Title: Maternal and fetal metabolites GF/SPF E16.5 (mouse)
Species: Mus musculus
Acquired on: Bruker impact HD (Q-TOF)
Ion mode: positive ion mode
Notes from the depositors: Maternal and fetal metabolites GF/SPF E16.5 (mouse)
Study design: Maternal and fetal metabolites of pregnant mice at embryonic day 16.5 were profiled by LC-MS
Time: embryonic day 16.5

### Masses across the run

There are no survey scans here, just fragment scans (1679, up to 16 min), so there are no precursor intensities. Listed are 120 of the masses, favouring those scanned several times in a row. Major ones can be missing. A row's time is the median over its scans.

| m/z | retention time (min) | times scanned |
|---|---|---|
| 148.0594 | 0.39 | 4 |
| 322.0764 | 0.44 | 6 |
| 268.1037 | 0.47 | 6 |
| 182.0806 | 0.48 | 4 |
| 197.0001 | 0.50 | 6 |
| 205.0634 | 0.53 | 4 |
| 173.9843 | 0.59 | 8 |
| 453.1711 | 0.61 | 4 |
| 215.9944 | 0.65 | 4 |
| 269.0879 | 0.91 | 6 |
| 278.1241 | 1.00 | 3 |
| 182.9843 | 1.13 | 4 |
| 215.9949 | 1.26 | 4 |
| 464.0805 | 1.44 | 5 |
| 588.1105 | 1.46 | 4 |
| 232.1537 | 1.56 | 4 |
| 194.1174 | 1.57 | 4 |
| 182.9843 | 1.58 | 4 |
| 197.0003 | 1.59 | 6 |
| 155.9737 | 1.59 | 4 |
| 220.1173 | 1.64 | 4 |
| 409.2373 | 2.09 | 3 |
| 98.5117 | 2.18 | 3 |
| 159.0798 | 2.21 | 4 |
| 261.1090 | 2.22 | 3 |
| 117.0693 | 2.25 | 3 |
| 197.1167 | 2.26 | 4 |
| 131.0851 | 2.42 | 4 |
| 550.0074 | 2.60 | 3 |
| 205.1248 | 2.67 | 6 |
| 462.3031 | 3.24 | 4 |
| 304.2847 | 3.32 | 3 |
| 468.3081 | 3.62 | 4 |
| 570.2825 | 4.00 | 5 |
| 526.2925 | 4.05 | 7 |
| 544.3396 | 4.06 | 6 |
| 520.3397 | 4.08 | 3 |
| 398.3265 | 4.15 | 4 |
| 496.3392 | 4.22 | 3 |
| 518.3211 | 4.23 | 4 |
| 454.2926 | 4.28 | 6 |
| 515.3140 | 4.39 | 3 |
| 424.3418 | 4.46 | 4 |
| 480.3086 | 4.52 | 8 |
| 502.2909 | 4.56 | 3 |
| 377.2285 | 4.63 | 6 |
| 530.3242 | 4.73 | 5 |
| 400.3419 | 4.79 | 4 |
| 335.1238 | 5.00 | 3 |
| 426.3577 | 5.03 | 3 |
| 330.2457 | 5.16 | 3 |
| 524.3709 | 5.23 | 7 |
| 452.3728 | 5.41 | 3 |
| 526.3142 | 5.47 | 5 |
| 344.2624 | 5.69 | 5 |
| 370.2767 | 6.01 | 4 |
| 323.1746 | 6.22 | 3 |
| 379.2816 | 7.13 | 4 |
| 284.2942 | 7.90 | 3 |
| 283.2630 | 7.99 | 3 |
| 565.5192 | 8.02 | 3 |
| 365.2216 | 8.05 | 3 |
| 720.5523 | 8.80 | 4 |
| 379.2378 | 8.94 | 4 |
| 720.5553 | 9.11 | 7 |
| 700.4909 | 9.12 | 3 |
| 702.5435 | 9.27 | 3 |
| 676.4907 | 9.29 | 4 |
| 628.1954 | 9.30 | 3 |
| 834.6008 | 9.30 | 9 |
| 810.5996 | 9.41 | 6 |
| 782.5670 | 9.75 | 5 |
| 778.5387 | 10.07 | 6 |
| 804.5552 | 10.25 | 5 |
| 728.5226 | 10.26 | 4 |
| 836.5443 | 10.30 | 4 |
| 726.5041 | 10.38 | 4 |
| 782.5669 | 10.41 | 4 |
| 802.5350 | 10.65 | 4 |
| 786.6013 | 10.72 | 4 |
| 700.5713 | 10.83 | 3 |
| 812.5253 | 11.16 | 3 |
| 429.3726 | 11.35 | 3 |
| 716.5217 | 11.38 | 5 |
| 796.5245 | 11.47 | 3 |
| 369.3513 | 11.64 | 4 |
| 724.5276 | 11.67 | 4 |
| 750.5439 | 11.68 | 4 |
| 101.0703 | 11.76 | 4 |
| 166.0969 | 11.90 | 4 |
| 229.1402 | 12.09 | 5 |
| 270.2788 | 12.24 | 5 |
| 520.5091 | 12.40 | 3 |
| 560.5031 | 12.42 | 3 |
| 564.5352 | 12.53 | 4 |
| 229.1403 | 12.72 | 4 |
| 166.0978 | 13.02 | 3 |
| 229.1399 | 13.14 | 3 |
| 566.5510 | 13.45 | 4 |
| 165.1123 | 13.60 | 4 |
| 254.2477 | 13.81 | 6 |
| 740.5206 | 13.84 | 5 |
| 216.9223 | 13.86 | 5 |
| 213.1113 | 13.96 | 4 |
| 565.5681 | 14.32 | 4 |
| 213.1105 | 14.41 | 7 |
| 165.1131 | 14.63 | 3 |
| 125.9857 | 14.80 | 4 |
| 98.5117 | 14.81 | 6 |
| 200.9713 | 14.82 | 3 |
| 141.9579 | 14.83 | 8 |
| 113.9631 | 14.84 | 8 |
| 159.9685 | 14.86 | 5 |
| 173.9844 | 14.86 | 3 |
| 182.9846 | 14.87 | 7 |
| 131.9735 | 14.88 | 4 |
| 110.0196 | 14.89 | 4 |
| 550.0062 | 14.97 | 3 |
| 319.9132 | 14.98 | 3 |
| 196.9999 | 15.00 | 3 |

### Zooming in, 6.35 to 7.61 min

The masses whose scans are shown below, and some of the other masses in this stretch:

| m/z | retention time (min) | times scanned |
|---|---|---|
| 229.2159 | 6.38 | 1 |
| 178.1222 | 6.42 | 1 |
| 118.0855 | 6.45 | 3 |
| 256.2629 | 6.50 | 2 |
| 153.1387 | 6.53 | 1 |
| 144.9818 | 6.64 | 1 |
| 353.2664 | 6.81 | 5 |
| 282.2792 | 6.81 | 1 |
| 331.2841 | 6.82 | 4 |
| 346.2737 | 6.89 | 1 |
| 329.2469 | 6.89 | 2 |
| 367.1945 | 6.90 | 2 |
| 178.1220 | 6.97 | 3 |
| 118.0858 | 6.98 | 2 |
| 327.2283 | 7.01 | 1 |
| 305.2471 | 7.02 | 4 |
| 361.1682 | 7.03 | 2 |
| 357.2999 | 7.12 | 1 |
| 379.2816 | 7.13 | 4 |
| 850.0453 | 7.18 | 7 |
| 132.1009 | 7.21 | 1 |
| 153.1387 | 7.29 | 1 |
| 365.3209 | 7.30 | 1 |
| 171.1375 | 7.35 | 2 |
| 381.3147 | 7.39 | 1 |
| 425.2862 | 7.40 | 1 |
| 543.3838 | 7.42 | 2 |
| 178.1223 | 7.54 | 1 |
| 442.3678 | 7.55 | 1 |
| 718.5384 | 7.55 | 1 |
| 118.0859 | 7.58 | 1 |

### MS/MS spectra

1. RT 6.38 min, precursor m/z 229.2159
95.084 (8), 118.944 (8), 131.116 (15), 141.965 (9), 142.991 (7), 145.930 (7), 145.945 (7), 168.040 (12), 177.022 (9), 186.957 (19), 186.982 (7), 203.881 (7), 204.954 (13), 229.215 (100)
Ion formula C14H29O2+; adduct and structure open. A better scan would help confirm this.

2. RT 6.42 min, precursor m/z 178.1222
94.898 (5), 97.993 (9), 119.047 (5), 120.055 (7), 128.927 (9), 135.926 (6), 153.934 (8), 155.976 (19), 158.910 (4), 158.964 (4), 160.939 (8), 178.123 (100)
Best ion formula, uncertain: C11H16NO+. A better scan would help confirm this.

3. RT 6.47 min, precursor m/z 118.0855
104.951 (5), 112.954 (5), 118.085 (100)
Best ion formula, uncertain: C5H12NO2+. A better scan would help confirm this.

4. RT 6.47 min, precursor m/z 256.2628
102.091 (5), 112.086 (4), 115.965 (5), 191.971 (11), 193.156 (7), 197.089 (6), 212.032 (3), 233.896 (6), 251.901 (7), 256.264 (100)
Best ion formula, uncertain: C16H34NO+. A better scan would help confirm this.

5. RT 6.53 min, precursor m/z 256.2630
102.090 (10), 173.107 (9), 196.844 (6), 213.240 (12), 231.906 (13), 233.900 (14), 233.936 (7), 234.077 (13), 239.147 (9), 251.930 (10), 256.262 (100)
Best ion formula, uncertain: C16H34NO+. A better scan would help confirm this.

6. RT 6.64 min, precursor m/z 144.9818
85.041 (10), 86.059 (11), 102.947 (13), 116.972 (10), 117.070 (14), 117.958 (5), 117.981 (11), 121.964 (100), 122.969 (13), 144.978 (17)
Likely inorganic or metal-containing ion. Confidence 0.65.

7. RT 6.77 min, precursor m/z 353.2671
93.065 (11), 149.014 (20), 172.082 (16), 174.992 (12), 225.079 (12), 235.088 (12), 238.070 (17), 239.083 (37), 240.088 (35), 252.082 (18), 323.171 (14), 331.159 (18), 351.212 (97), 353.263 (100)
Best ion formula, uncertain: C19H38NaO4+. Another ion of the same compound would help confirm this. Much of the strong signal is not assigned to this ion.

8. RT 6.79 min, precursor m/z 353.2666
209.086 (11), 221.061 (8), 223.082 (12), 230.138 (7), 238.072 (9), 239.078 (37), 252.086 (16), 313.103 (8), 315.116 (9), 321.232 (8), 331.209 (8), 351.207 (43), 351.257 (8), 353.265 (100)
Ion formula C19H38NaO4+; adduct and structure open. Another ion of the same compound would help confirm this.

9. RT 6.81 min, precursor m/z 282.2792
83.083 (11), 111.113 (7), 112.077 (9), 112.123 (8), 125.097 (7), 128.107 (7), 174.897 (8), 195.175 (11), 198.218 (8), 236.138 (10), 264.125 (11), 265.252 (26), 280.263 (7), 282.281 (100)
Mass differences fit NH3 to 265.252. Small ions: 128.107 C7H14NO+.

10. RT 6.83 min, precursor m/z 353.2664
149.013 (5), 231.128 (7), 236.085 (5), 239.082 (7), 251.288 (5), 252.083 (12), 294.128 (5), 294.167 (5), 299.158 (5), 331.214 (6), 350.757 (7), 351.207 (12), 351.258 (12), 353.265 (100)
Ion formula C19H38NaO4+; adduct and structure open. Another ion of the same compound would help confirm this.

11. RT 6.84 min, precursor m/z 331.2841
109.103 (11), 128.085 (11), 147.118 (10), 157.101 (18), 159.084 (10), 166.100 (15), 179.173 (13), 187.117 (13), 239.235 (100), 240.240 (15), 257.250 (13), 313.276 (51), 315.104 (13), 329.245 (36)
Tentatively the lipid MG 16:0 (C19H38O4, [M+H]+).

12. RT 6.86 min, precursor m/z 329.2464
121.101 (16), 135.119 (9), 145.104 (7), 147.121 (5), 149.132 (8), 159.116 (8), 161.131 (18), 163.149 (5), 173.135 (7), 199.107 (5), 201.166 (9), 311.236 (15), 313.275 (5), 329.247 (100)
Ion formula C22H33O2+; adduct and structure open.

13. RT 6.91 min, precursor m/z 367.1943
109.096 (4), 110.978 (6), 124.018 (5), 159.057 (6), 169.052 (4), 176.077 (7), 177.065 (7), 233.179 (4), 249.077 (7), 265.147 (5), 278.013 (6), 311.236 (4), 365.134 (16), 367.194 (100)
Unassigned.

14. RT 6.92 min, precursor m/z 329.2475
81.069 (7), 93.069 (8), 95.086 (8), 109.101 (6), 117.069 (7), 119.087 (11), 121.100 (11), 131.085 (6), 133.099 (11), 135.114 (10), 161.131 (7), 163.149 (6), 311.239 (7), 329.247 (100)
Ion formula C22H33O2+; adduct and structure open. A better scan would help confirm this.

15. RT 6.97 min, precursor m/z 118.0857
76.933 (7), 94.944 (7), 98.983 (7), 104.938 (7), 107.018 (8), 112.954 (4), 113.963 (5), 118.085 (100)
Best ion formula, uncertain: C5H12NO2+. This spectrum alone may not be enough to confirm it.

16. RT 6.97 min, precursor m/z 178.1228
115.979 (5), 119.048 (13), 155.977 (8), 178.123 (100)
Best ion formula, uncertain: C11H16NO+. Confidence 0.68.
Peak formulas, by exact mass:
  119.048 = C8H7O+ (loss of C3H9N)
  178.123 = C11H16NO+ precursor

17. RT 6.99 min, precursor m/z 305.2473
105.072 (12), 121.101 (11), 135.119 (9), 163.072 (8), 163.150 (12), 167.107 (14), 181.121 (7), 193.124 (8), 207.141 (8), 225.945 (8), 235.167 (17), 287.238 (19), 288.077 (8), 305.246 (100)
Ion formula C20H33O2+; adduct and structure open.

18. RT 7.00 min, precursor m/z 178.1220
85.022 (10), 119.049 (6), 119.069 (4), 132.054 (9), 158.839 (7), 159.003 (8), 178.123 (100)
Best ion formula, uncertain: C11H16NO+. A better scan would help confirm this.

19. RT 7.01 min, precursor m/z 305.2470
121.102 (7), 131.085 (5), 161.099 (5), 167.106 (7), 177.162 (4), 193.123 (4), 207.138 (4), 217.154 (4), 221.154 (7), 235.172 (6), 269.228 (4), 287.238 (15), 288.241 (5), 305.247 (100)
Ion formula C20H33O2+; adduct and structure open.

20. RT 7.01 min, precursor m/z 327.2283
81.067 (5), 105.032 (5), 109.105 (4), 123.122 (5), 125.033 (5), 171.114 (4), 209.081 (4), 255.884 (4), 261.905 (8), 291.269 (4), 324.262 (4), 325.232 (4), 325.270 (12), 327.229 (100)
Ion formula C20H32NaO2+; adduct and structure open. Another ion of the same compound would help confirm this.

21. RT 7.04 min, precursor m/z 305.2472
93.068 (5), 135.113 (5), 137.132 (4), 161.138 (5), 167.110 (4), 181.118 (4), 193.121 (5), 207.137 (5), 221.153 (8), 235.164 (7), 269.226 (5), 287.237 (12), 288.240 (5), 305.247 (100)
Ion formula C20H33O2+; adduct and structure open.

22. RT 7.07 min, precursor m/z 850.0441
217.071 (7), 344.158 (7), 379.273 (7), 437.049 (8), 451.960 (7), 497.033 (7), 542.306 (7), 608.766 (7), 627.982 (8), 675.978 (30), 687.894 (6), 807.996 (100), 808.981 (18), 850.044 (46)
Mass differences fit C3H6 to 807.996.

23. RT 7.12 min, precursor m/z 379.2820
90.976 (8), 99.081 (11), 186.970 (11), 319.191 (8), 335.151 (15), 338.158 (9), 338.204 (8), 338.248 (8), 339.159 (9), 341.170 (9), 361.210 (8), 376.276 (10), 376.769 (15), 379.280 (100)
Ion formula C21H40NaO4+; adduct and structure open. Another ion of the same compound would help confirm this.

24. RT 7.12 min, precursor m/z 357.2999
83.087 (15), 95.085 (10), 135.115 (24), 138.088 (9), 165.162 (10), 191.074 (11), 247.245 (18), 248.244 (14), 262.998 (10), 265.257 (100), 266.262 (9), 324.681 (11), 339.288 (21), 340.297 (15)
Ion formula C21H41O4+; adduct and structure open. Much of the strong signal is not assigned to this ion.

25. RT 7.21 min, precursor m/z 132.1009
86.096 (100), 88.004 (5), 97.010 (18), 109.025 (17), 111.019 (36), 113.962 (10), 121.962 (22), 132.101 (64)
Mass differences fit CH2O2 to 86.096. Small ions: 86.096 C5H12N+. Often a marker: 86.096 (leucine or isoleucine immonium); isomers are possible.

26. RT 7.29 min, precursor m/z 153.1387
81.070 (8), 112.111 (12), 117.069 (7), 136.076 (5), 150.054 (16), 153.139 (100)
Best ion formula, uncertain: C9H17N2+.

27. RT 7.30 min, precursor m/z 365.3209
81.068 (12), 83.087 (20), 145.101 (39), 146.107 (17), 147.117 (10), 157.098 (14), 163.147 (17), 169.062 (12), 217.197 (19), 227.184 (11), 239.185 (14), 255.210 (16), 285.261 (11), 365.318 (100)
Small ions: 163.147 C12H19+, 147.117 C11H15+, 145.101 C11H13+.

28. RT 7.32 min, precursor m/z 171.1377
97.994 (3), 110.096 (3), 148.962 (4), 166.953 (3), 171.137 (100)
Likely formula C10H18O2 ([M+H]+, ion C10H19O2+).

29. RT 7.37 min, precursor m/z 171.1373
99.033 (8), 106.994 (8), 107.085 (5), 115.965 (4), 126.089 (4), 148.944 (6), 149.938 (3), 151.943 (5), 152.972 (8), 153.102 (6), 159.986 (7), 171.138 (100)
Best ion formula, uncertain: C10H19O2+. A better scan would help confirm this.

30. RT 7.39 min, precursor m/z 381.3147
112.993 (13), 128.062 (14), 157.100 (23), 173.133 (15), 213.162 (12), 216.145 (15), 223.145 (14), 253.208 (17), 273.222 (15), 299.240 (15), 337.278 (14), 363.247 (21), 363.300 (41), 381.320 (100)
Small ions: 157.100 C12H13+.

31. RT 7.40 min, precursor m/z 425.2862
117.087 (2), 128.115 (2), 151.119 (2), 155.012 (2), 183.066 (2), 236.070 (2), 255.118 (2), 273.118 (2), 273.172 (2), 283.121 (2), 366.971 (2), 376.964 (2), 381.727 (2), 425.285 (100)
Best ion formula, uncertain: C22H42NaO6+. Another ion of the same compound would help confirm this.

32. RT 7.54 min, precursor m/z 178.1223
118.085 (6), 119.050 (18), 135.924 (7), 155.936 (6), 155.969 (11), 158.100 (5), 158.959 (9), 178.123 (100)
Ion formula C11H16NO+; adduct and structure open. A better scan would help confirm this.

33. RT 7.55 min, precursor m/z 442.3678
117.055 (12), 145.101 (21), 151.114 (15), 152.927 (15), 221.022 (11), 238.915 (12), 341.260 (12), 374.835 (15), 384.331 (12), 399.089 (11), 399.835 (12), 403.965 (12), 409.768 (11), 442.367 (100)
Best ion formula, uncertain: C29H48NO2+. Much of the strong signal is not assigned to this ion.

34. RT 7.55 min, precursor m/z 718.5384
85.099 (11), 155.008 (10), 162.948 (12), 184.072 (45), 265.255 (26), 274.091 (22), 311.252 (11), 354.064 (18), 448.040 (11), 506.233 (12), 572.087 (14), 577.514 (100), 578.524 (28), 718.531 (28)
Ion formula C39H77NO8P+; adduct and structure open.

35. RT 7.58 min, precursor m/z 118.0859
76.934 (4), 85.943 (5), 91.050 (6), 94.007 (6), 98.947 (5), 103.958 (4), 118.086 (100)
Best ion formula, uncertain: C5H12NO2+.

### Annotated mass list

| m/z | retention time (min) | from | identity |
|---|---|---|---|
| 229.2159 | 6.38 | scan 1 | probably C14H29O2+ |
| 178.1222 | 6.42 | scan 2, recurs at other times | tentatively C11H16NO+ (perhaps background, or a peak's tail) |
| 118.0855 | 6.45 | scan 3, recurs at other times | tentatively C5H12NO2+ (perhaps background, or a peak's tail) |
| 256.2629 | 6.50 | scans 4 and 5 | tentatively C16H34NO+ |
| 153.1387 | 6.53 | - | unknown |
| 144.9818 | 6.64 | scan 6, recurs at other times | probably an inorganic or metal-containing ion (perhaps background, or a peak's tail) |
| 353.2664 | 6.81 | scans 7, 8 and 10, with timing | probably [M+Na]+ of the molecule that gives 331.2841 (tentatively MG 16:0) |
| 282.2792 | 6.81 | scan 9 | unknown |
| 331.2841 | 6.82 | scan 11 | tentatively MG 16:0, C19H38O4 [M+H]+ |
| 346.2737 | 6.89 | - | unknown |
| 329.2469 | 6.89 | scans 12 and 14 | probably C22H33O2+ |
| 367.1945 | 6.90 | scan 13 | unknown |
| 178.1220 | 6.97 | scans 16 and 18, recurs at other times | tentatively C11H16NO+ (perhaps background, or a peak's tail) |
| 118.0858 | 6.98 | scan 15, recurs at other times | tentatively C5H12NO2+ (perhaps background, or a peak's tail) |
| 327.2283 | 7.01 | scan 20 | probably C20H32NaO2+ |
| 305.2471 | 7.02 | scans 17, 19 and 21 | probably C20H33O2+ |
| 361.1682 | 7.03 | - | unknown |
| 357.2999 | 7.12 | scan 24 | probably C21H41O4+ (the spectrum may be mixed) |
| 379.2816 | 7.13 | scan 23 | probably C21H40NaO4+ |
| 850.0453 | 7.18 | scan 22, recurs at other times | unknown (perhaps background, or a peak's tail) |
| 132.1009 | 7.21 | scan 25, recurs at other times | unknown (perhaps background, or a peak's tail) |
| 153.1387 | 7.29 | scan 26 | tentatively C9H17N2+ |
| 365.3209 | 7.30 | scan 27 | unknown |
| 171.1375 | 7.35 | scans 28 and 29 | probably C10H18O2 [M+H]+ |
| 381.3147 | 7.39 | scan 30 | unknown |
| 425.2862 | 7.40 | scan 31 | tentatively C22H42NaO6+ |
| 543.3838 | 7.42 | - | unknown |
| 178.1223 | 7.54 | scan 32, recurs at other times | probably C11H16NO+ (perhaps background, or a peak's tail) |
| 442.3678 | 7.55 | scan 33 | tentatively C29H48NO2+ (the spectrum may be mixed) |
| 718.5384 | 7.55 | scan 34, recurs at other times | probably C39H77NO8P+ (perhaps background, or a peak's tail) |
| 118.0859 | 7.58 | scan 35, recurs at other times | tentatively C5H12NO2+ (perhaps background, or a peak's tail) |

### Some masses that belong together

- At 6.82 min, 2 masses probably come from one molecule, tentatively MG 16:0 (C19H38O4): 331.2841 [M+H]+ and 353.2664 [M+Na]+.